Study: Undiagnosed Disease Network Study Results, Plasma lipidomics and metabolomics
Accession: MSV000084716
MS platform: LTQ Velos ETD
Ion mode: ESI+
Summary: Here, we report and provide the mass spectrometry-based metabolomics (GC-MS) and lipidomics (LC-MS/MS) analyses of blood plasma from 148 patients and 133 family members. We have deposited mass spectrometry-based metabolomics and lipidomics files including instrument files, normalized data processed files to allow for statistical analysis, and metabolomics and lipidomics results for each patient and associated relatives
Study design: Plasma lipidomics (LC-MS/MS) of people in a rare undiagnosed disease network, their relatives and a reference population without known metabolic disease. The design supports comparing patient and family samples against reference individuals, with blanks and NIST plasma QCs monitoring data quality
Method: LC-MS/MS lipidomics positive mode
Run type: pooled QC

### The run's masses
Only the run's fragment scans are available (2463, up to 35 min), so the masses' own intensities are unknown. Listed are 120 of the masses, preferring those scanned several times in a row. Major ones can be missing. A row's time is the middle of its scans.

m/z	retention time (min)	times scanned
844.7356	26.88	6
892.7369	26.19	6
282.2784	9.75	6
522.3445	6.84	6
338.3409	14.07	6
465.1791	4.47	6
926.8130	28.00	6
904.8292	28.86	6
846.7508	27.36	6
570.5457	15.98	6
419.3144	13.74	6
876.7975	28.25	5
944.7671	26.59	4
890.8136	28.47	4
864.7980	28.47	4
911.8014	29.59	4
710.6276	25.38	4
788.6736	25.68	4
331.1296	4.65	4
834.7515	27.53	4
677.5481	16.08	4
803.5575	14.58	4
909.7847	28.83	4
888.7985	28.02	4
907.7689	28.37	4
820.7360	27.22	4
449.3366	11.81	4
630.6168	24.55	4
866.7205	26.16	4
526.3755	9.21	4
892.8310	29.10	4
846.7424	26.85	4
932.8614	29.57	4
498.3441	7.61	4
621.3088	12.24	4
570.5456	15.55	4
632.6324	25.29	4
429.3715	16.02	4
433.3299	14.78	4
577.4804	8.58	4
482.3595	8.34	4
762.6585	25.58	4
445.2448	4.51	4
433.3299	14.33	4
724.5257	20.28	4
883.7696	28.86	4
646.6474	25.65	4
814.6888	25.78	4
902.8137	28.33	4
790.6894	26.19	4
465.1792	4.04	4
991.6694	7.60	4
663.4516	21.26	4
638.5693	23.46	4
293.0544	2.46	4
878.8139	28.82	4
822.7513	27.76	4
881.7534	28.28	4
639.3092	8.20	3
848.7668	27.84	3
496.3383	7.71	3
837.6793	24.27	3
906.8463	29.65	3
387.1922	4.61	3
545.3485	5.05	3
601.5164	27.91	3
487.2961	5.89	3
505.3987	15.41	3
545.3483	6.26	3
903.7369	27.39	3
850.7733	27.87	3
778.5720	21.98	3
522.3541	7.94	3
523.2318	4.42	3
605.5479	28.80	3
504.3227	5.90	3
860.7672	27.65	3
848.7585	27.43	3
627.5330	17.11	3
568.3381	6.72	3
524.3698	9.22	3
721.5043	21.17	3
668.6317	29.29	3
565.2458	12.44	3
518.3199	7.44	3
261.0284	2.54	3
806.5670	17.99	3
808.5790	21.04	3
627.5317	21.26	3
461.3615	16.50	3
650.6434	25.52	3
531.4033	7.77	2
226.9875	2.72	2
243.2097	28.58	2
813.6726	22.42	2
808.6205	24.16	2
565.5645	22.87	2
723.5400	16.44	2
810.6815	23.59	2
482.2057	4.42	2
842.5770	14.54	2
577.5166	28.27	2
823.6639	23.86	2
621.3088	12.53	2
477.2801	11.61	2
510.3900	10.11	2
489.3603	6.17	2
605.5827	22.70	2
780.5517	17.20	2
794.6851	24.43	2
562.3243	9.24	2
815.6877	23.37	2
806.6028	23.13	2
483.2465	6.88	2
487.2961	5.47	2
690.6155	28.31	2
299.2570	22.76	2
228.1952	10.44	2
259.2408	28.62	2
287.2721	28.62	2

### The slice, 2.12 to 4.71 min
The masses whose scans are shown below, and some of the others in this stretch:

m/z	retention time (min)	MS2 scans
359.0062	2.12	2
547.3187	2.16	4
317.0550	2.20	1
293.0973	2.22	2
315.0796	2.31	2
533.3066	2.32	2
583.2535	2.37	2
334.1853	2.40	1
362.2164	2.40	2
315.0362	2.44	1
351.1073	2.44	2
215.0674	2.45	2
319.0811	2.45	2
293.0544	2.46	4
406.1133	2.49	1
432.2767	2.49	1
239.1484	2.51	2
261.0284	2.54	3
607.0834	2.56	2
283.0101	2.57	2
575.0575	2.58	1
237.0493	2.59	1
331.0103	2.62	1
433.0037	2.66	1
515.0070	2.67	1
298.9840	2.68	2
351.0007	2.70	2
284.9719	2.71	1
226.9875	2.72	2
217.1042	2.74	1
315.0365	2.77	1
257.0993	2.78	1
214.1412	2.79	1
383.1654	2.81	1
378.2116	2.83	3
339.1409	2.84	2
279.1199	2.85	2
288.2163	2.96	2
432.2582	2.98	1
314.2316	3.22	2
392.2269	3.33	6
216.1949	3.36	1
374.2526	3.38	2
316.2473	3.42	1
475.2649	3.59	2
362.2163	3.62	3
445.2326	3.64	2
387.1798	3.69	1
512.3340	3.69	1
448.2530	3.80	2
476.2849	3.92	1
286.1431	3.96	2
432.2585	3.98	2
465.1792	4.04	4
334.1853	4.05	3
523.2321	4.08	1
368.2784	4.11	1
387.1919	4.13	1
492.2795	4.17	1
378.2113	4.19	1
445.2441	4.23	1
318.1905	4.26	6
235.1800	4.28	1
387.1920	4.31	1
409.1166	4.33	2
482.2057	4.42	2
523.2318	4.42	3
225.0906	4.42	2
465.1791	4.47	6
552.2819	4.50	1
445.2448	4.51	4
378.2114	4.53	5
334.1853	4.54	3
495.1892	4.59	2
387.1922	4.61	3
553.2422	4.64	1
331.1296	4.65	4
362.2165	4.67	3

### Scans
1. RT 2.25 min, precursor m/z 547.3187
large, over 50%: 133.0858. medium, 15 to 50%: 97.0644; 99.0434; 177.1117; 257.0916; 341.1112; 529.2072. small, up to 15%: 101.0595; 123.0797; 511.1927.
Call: By mass alone: 133.0858 C6H13O3+, 101.0595 C5H9O2+, 97.0644 C6H9O+. Ranked ion formulas (unconfirmed): C30H47N2O5S+, score 0.11. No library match.

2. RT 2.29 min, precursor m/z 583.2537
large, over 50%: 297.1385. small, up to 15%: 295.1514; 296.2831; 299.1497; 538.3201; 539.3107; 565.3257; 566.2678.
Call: Ion formula probably C33H35N4O6+.
Annotated peaks: 299.1497: C16H19N4O2+ | 297.1385: C21H17N2+
Ranked candidates for C33H34N4O6 [M+H]+: C=Cc1c(C=C2NC(=O)C(CCC(=O)O)=C2C)[nH]c(C=c2[nH]c(=CC3=NC(=O)C(CCC(=O)O)=C3C)c(C)c2C=C)c1C 5% | C=CC1=C(C=c2[nH]c(=CC3=NC(=CC4=NC(=O)C(C)=C4CCC(=O)O)C(CCC(=O)O)=C3C)c(C=C)c2C)NC(=O)C1C 4% | C=CC1=C(C)C(C=c2[nH]c(=Cc3[nH]c(C=C4NC(=O)C(C)=C4CCC(=O)O)c(CCC(=O)O)c3C)c(C)c2C=C)=NC1=O 4% | something else 87%

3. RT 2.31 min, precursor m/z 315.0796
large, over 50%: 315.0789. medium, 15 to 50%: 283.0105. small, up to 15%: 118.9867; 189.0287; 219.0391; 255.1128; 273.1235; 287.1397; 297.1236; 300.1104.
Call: The ion is C10H16N2NaO8+. Another ion of the same compound would help confirm this.

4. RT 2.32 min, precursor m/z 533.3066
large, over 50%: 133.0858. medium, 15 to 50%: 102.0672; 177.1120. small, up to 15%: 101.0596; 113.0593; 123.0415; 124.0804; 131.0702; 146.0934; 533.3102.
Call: Ion formula probably C28H46NaO8+. A better scan would help confirm this.
Annotated peaks: 533.3102: C28H46NaO8+ precursor | 131.0702: C6H11O3+ | 123.0415: C5H8NaO2+ | 113.0593: C6H9O2+ | 101.0596: C5H9O2+

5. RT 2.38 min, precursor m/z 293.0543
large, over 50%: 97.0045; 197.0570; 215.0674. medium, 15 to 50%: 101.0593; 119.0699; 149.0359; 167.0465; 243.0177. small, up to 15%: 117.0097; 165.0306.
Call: Reads as inorganic or metal-containing ion. A better scan would help confirm this.

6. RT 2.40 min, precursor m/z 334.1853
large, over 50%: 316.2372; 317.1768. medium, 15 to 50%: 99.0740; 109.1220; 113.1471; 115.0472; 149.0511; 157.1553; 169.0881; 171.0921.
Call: The ion is C15H28NO7+. A better scan would help confirm this. Some main peaks are unassigned, so the spectrum may be mixed.

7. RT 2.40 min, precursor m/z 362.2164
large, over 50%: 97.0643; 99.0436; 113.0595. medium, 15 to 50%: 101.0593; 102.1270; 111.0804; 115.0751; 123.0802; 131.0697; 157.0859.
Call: C17H32NO7+; most likely C17H28O7 as [M+NH4]+. No structure assigned.
Annotated peaks: 157.0859: C8H13O3+ | 131.0697: C6H11O3+ | 123.0802: C8H11O+ | 115.0751: C6H11O2+ | 113.0595: C6H9O2+ | 111.0804: C7H11O+ | 101.0593: C5H9O2+ | 99.0436: C5H7O2+ | 97.0643: C6H9O+

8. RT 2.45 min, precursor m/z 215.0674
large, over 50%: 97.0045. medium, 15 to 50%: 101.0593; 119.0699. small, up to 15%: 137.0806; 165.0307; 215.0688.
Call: Ion formula probably C6H16O6P+.
Annotated peaks: 215.0688: C6H16O6P+ precursor | 165.0307: C5H10O4P+ | 119.0699: C5H11O3+ (CH5O3P lost) | 101.0593: C5H9O2+ | 97.0045: CH6O3P+

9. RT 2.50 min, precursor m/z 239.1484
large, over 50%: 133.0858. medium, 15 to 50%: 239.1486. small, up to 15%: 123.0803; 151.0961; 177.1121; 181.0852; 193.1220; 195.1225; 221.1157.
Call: [M+H]+ of C10H22O6, probably pentaethylene glycol, OCCOCCOCCOCCOCCO. Class: Organooxygen compounds.
Annotated peaks: 239.1486: C10H23O6+ precursor | 195.1225: C8H19O5+ (C2H4O lost) | 177.1121: C8H17O4+ (C2H6O2 lost) | 151.0961: C6H15O4+ (C4H8O2 lost) | 133.0858: C6H13O3+ | 123.0803: C8H11O+
Ranked candidates for C10H22O6 [M+H]+: pentaethylene glycol, OCCOCCOCCOCCOCCO 89% | something else 11%

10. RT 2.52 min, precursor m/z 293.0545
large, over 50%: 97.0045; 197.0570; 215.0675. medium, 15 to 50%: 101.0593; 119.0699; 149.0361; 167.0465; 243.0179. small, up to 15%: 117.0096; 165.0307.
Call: Reads as inorganic or metal-containing ion. A better scan would help confirm this.

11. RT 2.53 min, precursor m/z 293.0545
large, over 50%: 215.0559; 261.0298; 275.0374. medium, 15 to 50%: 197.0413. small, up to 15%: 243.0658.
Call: Reads as inorganic or metal-containing ion. A better scan would help confirm this.

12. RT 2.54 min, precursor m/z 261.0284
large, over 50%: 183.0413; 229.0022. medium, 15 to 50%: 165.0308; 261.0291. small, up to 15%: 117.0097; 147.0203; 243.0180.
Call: Reads as metal adduct ion.

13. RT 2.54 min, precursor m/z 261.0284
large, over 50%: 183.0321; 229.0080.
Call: Reads as metal adduct ion. A better scan would help confirm this.

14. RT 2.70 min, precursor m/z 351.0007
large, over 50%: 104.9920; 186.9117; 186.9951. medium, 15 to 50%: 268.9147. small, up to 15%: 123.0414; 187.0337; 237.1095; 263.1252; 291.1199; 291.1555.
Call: Reads as salt cluster ion (C8H12O8Na5+). A better scan would help confirm this.

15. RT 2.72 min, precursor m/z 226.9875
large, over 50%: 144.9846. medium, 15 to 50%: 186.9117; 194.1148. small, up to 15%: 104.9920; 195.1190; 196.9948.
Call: Reads as salt cluster ion (C4H7O5Na4+).

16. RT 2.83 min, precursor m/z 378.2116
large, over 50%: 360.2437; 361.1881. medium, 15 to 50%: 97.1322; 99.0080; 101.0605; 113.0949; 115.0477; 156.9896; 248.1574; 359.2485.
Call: By mass alone: 99.0080 C4H3O3+. No confident formula. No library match.

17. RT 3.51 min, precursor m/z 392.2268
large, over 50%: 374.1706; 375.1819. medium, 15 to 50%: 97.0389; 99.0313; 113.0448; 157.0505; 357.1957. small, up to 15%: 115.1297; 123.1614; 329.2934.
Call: By mass alone: 157.0505 C8H5N4+, 97.0389 C4H5N2O+. No confident formula. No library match.

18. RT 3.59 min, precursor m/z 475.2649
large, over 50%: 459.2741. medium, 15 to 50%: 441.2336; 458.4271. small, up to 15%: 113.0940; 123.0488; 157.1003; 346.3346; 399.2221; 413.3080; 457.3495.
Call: Ion formula probably C25H40NaO7+.

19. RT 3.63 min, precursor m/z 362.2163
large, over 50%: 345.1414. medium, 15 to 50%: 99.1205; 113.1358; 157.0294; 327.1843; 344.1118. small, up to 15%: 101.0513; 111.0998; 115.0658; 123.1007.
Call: The ion is C17H32NO7+. A better scan would help confirm this. Some main peaks are unassigned, so the spectrum may be mixed.

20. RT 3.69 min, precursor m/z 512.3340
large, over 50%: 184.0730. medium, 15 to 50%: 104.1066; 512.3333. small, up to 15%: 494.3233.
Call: A weak lead: LPC 16:0;O, C24H50NO8P, [M+H]+.
Annotated peaks: 512.3333: C24H51NO8P+ precursor | 494.3233: C24H49NO7P+ (H2O lost) | 184.0730: C5H15NO4P+ | 104.1066: C5H14NO+

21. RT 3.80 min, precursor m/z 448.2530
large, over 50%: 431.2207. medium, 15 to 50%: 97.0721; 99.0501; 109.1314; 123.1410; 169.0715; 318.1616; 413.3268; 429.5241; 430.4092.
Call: By mass alone: 169.0715 C6H9N4O2+. No confident formula. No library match.

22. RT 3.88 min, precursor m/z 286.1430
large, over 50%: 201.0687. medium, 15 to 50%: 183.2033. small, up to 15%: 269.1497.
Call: The ion is C17H20NO3+. A better scan would help confirm this.
Annotated peaks: 201.0687: C16H9+

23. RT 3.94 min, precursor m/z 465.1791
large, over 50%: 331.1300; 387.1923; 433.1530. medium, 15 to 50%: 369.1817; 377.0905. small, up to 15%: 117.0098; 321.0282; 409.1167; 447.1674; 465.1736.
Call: Precursor loses CH4O to 433.1530, C4H8 to 409.1167. Ranked ion formulas (unconfirmed): C20H35O8P2+, score 0.57. If right, neutral C20H34O8P2, [M+H]+. If C20H35O8P2+: assigned ions: 447.1674 C20H33O7P2+, 433.1530 C19H31O7P2+, 409.1167 C16H27O8P2+, 377.0905 C15H23O7P2+, 369.1817 C19H30O5P+, 321.0282 C11H15O7P2+. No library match.

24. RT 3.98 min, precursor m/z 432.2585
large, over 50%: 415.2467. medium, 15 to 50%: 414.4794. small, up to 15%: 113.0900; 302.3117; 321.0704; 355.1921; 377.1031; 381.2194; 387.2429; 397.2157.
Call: Ion formula probably C21H38NO8+. A better scan would help confirm this. Some main peaks are unassigned, so the spectrum may be mixed.

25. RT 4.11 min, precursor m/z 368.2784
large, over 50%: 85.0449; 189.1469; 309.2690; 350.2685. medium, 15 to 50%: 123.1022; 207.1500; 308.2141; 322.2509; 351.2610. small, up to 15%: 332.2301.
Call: Ion formula probably C21H38NO4+.

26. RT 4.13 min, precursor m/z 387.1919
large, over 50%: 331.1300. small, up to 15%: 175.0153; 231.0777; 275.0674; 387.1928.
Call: Precursor loses C4H8 to 331.1300. Ranked ion formulas (unconfirmed): C19H32O6P+, score 0.58; C24H28NaO3+, score 0.09. If C19H32O6P+: assigned ions: 331.1300 C15H24O6P+, 275.0674 C11H16O6P+, 231.0777 C10H16O4P+, 175.0153 C6H8O4P+. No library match.

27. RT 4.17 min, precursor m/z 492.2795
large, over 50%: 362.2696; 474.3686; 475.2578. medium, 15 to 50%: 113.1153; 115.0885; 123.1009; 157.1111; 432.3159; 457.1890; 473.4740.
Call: Ion formula probably C23H42NO10+. A better scan would help confirm this.

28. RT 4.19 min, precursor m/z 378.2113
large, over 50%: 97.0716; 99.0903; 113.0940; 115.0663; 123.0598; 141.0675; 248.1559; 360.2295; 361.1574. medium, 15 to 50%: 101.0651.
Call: Ion formula probably C17H32NO8+. A better scan would help confirm this. Some main peaks are unassigned, so the spectrum may be mixed.

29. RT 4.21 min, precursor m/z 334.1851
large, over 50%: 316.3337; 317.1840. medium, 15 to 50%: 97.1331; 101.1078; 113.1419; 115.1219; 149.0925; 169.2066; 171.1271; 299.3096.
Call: The ion is C15H28NO7+. A better scan would help confirm this. Some main peaks are unassigned, so the spectrum may be mixed.

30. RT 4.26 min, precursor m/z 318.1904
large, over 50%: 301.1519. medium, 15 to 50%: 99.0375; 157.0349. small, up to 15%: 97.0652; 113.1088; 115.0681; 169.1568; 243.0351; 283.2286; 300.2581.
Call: The ion is C15H28NO6+. A better scan would help confirm this.

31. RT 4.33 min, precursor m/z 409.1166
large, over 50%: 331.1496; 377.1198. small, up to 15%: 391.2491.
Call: Reads as metal adduct ion. A better scan would help confirm this.

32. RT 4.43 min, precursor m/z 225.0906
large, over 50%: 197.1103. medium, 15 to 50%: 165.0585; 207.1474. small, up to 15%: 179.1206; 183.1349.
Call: The ion is C15H13O2+. A better scan would help confirm this. Some main peaks are unassigned, so the spectrum may be mixed.

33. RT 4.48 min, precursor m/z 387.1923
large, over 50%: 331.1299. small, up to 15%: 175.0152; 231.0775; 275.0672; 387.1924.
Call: Precursor loses C4H8 to 331.1299. Ranked ion formulas (unconfirmed): C19H32O6P+, score 0.30. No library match.

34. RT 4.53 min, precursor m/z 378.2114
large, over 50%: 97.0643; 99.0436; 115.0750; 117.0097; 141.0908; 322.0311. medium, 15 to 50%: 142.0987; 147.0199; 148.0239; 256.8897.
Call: Ion formula probably C17H32NO8+. A better scan would help confirm this.
Annotated peaks: 148.0239: C4H6NO5+ | 141.0908: C8H13O2+ | 115.0750: C6H11O2+ | 99.0436: C5H7O2+ | 97.0643: C6H9O+

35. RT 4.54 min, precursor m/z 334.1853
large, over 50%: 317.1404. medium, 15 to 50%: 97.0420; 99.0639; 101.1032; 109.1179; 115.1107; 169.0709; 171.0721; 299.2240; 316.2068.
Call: The ion is C15H28NO7+. A better scan would help confirm this. Some main peaks are unassigned, so the spectrum may be mixed.

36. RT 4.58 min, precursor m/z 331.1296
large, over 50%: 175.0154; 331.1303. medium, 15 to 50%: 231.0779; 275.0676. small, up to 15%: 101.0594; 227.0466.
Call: Ion formula probably C15H24O6P+.
Annotated peaks: 331.1303: C15H24O6P+ precursor | 275.0676: C11H16O6P+ (C4H8 lost) | 231.0779: C10H16O4P+ | 227.0466: C10H12O4P+ | 175.0154: C6H8O4P+ | 101.0594: C5H9O2+
Ranked candidates for C15H23O6P [M+H]+: CCCCOP(=O)(OCC1(CO)COC1)Oc1ccccc1 (in silico) 15% | something else 85%

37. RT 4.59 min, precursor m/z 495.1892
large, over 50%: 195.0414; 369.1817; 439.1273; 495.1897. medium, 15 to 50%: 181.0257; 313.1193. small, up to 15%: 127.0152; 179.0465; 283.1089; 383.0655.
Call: Precursor loses C4H8 to 439.1273. Ranked ion formulas (unconfirmed): C21H37O9P2+, score 0.82. If right, neutral C21H36O9P2, [M+H]+. If C21H37O9P2+: assigned product ions: 439.1273 C17H29O9P2+, 383.0655 C13H21O9P2+, 369.1817 C19H30O5P+, 313.1193 C15H22O5P+, 283.1089 C14H20O4P+, 195.0414 C6H12O5P+, 181.0257 C5H10O5P+, 179.0465 C6H12O4P+, 127.0152 C2H8O4P+. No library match.

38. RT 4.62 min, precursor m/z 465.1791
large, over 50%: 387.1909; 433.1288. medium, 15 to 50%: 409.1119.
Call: Ranked ion formulas (unconfirmed): C21H29N4O6S+, score 0.20. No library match.

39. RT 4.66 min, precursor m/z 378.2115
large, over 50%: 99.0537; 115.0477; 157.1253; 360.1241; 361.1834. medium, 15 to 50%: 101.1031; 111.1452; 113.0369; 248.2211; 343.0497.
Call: Ion formula probably C17H32NO8+. A better scan would help confirm this.

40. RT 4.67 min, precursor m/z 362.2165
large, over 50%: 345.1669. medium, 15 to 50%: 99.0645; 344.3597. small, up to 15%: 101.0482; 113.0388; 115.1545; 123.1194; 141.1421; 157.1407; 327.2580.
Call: The ion is C17H32NO7+. A better scan would help confirm this.

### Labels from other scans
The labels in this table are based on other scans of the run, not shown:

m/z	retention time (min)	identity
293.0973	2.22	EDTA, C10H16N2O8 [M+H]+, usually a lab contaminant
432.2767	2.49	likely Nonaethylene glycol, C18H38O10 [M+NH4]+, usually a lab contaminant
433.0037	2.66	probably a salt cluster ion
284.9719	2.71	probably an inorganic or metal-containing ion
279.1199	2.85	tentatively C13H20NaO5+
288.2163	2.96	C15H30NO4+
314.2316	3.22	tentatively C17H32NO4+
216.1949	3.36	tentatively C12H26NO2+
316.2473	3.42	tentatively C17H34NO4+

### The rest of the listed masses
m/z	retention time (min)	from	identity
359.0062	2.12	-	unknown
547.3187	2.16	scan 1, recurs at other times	unknown (perhaps background, or a peak's tail)
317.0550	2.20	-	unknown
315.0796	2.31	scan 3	probably C10H16N2NaO8+
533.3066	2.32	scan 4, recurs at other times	tentatively C28H46NaO8+ (perhaps background, or a peak's tail)
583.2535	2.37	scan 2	tentatively C33H35N4O6+
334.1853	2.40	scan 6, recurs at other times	probably C15H28NO7+ (the spectrum may be mixed) (perhaps background, or a peak's tail)
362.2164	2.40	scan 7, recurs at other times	probably C17H28O7 [M+NH4]+ (perhaps background, or a peak's tail)
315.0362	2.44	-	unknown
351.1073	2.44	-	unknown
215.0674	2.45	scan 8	tentatively C6H16O6P+
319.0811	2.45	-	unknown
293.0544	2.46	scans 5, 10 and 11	probably an inorganic or metal-containing ion
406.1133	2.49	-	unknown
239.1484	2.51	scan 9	likely pentaethylene glycol, C10H22O6 [M+H]+, usually a lab contaminant
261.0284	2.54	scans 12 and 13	probably a metal adduct ion
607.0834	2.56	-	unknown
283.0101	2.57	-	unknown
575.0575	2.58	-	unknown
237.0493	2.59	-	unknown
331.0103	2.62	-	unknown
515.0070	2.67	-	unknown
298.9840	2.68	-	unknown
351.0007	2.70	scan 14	probably a salt cluster ion
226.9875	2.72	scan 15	probably a salt cluster ion
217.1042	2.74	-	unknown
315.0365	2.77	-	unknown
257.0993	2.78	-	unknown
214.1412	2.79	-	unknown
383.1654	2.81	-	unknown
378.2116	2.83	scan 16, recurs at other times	unknown (perhaps background, or a peak's tail)
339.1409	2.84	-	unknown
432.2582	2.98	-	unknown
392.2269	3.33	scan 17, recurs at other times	unknown (perhaps background, or a peak's tail)
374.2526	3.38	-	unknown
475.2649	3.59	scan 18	tentatively C25H40NaO7+
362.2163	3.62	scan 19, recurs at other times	probably C17H32NO7+ (the spectrum may be mixed) (perhaps background, or a peak's tail)
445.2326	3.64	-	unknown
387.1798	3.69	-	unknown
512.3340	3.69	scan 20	tentatively LPC 16:0;O, C24H50NO8P [M+H]+
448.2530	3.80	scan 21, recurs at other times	unknown (perhaps background, or a peak's tail)
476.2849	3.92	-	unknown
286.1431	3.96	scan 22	probably C17H20NO3+
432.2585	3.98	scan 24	tentatively C21H38NO8+ (the spectrum may be mixed)
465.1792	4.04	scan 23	unknown
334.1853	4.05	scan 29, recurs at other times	probably C15H28NO7+ (the spectrum may be mixed) (perhaps background, or a peak's tail)
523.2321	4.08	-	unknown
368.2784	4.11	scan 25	tentatively C21H38NO4+
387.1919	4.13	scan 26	unknown
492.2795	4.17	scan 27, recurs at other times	tentatively C23H42NO10+ (perhaps background, or a peak's tail)
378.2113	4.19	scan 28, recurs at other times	tentatively C17H32NO8+ (the spectrum may be mixed) (perhaps background, or a peak's tail)
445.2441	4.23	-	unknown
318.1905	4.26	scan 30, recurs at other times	probably C15H28NO6+ (perhaps background, or a peak's tail)
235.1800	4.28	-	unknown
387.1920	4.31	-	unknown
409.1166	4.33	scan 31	probably a metal adduct ion
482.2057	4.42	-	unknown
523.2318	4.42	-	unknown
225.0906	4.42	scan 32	probably C15H13O2+ (the spectrum may be mixed)
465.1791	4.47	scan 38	unknown
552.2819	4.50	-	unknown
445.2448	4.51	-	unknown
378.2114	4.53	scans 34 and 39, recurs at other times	tentatively C17H32NO8+ (perhaps background, or a peak's tail)
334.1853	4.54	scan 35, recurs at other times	probably C15H28NO7+ (the spectrum may be mixed) (perhaps background, or a peak's tail)
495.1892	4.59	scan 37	unknown
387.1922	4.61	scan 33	unknown
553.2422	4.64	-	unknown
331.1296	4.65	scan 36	tentatively C15H24O6P+
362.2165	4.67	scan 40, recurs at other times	probably C17H32NO7+ (perhaps background, or a peak's tail)